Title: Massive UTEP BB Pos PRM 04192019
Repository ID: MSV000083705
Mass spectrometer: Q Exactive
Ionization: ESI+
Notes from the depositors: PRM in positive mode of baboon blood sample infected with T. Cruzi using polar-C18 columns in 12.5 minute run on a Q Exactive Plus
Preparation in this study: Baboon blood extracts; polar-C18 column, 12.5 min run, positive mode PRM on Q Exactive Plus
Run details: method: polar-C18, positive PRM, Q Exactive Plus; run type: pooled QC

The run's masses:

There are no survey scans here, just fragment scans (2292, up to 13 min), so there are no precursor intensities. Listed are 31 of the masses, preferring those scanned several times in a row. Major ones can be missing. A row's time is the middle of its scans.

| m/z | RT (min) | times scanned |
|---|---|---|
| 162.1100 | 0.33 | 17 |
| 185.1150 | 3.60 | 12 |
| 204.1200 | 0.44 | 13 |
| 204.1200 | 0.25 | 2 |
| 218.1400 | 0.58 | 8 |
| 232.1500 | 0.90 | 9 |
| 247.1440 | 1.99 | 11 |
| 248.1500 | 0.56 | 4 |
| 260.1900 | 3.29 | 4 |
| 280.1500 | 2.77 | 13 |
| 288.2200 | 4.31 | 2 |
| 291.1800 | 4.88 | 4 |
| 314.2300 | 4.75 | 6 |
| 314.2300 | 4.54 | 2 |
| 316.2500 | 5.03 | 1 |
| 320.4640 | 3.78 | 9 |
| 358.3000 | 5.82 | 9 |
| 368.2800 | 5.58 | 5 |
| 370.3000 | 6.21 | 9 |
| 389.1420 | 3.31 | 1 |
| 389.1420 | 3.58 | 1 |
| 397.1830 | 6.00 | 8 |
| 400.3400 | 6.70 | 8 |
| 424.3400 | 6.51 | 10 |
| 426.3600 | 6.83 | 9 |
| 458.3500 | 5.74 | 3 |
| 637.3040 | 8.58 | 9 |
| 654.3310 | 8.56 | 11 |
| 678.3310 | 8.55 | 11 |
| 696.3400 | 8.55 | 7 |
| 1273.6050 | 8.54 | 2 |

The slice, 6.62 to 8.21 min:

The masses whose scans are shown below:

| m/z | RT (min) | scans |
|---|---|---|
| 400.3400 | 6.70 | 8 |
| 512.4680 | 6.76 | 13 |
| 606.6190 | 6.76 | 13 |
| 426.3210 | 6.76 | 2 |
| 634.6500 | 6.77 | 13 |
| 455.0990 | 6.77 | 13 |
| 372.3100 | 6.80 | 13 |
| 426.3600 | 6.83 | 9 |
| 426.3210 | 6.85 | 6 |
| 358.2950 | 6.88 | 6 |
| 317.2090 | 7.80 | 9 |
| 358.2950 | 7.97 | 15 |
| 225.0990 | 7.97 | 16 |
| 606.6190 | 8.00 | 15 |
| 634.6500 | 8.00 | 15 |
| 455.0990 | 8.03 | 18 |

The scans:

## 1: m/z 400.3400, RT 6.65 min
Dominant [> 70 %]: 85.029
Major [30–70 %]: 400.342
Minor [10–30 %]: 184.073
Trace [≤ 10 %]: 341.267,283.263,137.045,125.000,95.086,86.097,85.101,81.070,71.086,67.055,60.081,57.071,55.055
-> The ion is C23H46NO4+. Class: Fatty Acyls.
Peak formulas, by exact mass: m/z 60.081 C3H10N+ | m/z 85.029 C4H5O2+ | m/z 86.097 C5H12N+ | m/z 400.342 C23H46NO4+ (precursor)

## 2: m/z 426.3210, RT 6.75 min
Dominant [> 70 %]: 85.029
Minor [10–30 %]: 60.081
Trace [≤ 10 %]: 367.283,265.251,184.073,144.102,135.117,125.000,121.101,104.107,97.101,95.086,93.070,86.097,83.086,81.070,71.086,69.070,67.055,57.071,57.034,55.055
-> Lipid: CAR 17:2;O (C24H43NO5, [M+H]+).
Peak formulas, by exact mass: m/z 60.081 C3H10N+ | m/z 85.029 C4H5O2+ | m/z 86.097 C5H12N+

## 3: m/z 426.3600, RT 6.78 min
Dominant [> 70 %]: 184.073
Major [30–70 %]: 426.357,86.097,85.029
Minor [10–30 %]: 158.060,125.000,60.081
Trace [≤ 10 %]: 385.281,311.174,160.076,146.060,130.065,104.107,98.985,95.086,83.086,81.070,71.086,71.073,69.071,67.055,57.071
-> Lipid: CAR 18:1 (C25H47NO4, [M+H]+).
Peak formulas, by exact mass: m/z 60.081 C3H10N+ | m/z 67.055 C5H7+ | m/z 85.029 C4H5O2+ | m/z 86.097 C5H12N+ | m/z 104.107 C5H14NO+ | m/z 130.065 C9H8N+ | m/z 426.357 C25H48NO4+ (precursor)

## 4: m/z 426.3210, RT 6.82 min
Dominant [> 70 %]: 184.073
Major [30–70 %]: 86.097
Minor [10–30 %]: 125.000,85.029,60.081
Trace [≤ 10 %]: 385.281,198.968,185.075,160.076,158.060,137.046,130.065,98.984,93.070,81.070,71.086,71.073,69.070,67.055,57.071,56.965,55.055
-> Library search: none. No formula scored well. By mass alone: 86.097 C5H12N+, 85.029 C4H5O2+, 60.081 C3H10N+.

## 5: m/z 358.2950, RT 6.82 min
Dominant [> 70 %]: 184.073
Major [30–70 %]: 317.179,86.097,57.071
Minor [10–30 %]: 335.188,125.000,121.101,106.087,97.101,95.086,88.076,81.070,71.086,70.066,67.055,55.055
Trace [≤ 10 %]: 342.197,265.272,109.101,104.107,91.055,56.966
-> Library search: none. No formula scored well. By mass alone: 106.087 C4H12NO2+, 104.107 C5H14NO+, 97.101 C7H13+, 95.086 C7H11+, 91.055 C7H7+, 88.076 C4H10NO+, 86.097 C5H12N+, 81.070 C6H9+, 71.086 C5H11+, 70.066 C4H8N+, 67.055 C5H7+, 57.071 C4H9+, 55.055 C4H7+.

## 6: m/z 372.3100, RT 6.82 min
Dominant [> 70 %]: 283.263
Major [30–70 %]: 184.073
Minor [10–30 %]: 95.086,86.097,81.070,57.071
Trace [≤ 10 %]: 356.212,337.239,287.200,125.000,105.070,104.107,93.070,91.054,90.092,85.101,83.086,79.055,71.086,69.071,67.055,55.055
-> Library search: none. No formula scored well. By mass alone: 95.086 C7H11+, 93.070 C7H9+, 86.097 C5H12N+, 85.101 C6H13+, 81.070 C6H9+, 79.055 C6H7+, 71.086 C5H11+, 67.055 C5H7+, 57.071 C4H9+, 55.055 C4H7+.

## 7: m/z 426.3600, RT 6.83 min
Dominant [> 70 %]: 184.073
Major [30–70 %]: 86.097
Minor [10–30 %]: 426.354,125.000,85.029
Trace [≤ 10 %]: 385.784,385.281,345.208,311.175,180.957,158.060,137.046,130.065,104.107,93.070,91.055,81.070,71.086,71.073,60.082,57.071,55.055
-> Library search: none. No formula scored well. By mass alone: 86.097 C5H12N+, 85.029 C4H5O2+, 60.082 C3H10N+, 57.071 C4H9+.

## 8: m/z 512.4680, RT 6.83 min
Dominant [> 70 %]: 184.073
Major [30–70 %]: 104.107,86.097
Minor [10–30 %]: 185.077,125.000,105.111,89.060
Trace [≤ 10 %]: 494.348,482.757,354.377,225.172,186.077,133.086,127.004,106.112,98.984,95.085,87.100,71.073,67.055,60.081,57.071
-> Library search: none. No formula scored well. By mass alone: 104.107 C5H14NO+, 89.060 C4H9O2+, 86.097 C5H12N+, 60.081 C3H10N+.

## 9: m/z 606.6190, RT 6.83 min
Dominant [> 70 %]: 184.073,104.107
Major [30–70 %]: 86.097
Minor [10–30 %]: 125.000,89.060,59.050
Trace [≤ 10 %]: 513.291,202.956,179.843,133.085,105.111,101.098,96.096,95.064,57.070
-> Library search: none. No formula scored well. By mass alone: 104.107 C5H14NO+, 89.060 C4H9O2+, 86.097 C5H12N+, 59.050 C3H7O+, 57.070 C4H9+.

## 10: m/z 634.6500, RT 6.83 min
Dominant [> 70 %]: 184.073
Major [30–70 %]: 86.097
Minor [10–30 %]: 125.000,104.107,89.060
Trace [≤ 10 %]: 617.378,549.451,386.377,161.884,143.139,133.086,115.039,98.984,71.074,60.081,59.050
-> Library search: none. No formula scored well. By mass alone: 104.107 C5H14NO+, 89.060 C4H9O2+, 86.097 C5H12N+, 60.081 C3H10N+, 59.050 C3H7O+.

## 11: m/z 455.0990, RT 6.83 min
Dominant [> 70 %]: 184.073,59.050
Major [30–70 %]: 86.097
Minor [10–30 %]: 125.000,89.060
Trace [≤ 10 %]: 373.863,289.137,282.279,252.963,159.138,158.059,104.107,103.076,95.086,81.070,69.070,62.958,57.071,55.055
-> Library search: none. No formula scored well. By mass alone: 95.086 C7H11+, 89.060 C4H9O2+, 86.097 C5H12N+, 81.070 C6H9+, 69.070 C5H9+, 59.050 C3H7O+, 57.071 C4H9+, 55.055 C4H7+.

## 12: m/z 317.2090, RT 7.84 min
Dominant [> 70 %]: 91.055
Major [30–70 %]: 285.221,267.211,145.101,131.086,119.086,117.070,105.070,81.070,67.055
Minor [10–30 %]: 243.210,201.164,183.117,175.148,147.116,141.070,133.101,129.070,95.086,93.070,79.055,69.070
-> Tentative composition C20H29O3+.
Peak formulas, by exact mass: m/z 67.055 C5H7+ | m/z 69.070 C5H9+ | m/z 79.055 C6H7+ | m/z 81.070 C6H9+ | m/z 91.055 C7H7+ | m/z 93.070 C7H9+ | m/z 95.086 C7H11+ | m/z 105.070 C8H9+ | m/z 117.070 C9H9+ | m/z 119.086 C9H11+ | m/z 129.070 C10H9+ | m/z 131.086 C10H11+ | m/z 133.101 C10H13+ | m/z 141.070 C11H9+ | m/z 145.101 C11H13+ | m/z 147.116 C11H15+ | m/z 175.148 C13H19+ | m/z 183.117 C14H15+ | m/z 201.164 C15H21+ | m/z 243.210 C18H27+ (C2H2O3 lost)

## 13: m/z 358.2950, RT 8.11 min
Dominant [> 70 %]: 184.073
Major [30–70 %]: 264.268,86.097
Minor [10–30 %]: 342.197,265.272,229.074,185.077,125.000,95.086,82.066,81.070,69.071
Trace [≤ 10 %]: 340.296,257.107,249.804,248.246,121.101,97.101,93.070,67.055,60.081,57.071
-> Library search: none. No formula scored well. By mass alone: 121.101 C9H13+, 97.101 C7H13+, 95.086 C7H11+, 93.070 C7H9+, 86.097 C5H12N+, 82.066 C5H8N+, 81.070 C6H9+, 69.071 C5H9+, 67.055 C5H7+, 60.081 C3H10N+, 57.071 C4H9+.

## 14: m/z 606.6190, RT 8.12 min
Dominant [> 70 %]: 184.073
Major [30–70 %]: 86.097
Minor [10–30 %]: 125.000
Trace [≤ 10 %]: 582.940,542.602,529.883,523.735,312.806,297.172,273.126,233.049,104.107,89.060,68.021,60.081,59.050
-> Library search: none. No formula scored well. By mass alone: 89.060 C4H9O2+, 86.097 C5H12N+, 59.050 C3H7O+.

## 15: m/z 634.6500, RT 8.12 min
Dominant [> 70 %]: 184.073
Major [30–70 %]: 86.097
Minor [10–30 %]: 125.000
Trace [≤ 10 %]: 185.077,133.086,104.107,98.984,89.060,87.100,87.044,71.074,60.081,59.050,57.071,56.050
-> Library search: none. No formula scored well. By mass alone: 89.060 C4H9O2+, 86.097 C5H12N+, 60.081 C3H10N+, 59.050 C3H7O+.

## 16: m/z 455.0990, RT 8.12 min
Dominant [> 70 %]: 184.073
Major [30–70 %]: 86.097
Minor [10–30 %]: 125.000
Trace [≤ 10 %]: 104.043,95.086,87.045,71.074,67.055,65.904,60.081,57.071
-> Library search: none. No formula scored well. By mass alone: 95.086 C7H11+, 87.045 C4H7O2+, 86.097 C5H12N+, 67.055 C5H7+, 60.081 C3H10N+, 57.071 C4H9+.

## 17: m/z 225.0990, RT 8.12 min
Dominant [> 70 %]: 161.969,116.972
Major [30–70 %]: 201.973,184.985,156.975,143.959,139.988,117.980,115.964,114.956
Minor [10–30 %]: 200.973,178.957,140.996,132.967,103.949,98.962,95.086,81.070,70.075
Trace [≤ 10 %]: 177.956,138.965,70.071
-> Reads as inorganic or metal-containing ion. This scan alone may not settle the call.

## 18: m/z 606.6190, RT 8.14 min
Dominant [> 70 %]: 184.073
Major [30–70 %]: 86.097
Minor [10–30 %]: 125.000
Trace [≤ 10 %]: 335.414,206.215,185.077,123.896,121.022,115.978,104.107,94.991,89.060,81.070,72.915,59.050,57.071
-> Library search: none. No formula scored well. By mass alone: 89.060 C4H9O2+, 86.097 C5H12N+, 57.071 C4H9+.

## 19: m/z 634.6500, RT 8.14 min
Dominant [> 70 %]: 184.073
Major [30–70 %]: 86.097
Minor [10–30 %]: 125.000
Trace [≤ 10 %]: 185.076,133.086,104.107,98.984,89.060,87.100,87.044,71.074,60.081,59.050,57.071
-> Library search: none. No formula scored well. By mass alone: 89.060 C4H9O2+, 86.097 C5H12N+, 60.081 C3H10N+, 59.050 C3H7O+.

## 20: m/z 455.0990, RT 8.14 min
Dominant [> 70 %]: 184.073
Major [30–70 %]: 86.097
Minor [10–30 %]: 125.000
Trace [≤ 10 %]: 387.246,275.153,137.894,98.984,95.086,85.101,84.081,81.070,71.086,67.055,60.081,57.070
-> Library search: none. No formula scored well. By mass alone: 95.086 C7H11+, 86.097 C5H12N+, 85.101 C6H13+, 84.081 C5H10N+, 81.070 C6H9+, 71.086 C5H11+, 67.055 C5H7+, 60.081 C3H10N+, 57.070 C4H9+.

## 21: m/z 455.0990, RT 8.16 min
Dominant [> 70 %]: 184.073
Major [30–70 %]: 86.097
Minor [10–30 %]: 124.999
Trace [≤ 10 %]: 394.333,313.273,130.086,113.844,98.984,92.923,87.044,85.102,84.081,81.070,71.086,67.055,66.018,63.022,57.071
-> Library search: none. No formula scored well. By mass alone: 86.097 C5H12N+, 85.102 C6H13+, 84.081 C5H10N+, 81.070 C6H9+, 71.086 C5H11+, 57.071 C4H9+.

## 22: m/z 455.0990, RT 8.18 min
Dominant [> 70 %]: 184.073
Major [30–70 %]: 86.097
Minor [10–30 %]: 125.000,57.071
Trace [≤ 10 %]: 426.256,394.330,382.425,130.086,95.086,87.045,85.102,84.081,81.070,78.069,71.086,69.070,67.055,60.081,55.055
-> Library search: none. No formula scored well. By mass alone: 95.086 C7H11+, 87.045 C4H7O2+, 86.097 C5H12N+, 84.081 C5H10N+, 81.070 C6H9+, 71.086 C5H11+, 69.070 C5H9+, 67.055 C5H7+, 60.081 C3H10N+, 57.071 C4H9+, 55.055 C4H7+.

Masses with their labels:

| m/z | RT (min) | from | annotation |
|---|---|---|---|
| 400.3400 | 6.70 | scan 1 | C23H46NO4+ |
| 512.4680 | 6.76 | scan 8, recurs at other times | unlabelled (perhaps background, or a peak's tail) |
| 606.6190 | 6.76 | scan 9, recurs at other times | unlabelled (perhaps background, or a peak's tail) |
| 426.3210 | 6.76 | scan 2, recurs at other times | CAR 17:2;O, C24H43NO5 [M+H]+ (perhaps background, or a peak's tail) |
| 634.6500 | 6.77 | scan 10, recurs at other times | unlabelled (perhaps background, or a peak's tail) |
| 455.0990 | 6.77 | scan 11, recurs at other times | unlabelled (perhaps background, or a peak's tail) |
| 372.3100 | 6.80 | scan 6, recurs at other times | unlabelled (perhaps background, or a peak's tail) |
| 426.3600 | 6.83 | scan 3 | CAR 18:1, C25H47NO4 [M+H]+ |
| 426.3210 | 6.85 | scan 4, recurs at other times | unlabelled (perhaps background, or a peak's tail) |
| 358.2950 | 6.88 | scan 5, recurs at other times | unlabelled (perhaps background, or a peak's tail) |
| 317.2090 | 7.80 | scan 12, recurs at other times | tentatively C20H29O3+ (perhaps background, or a peak's tail) |
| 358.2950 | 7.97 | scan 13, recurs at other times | unlabelled (perhaps background, or a peak's tail) |
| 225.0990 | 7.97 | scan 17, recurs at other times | probably an inorganic or metal-containing ion (perhaps background, or a peak's tail) |
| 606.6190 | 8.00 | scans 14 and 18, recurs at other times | unlabelled (perhaps background, or a peak's tail) |
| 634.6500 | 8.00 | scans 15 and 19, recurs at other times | unlabelled (perhaps background, or a peak's tail) |
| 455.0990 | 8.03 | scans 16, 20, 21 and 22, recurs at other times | unlabelled (perhaps background, or a peak's tail) |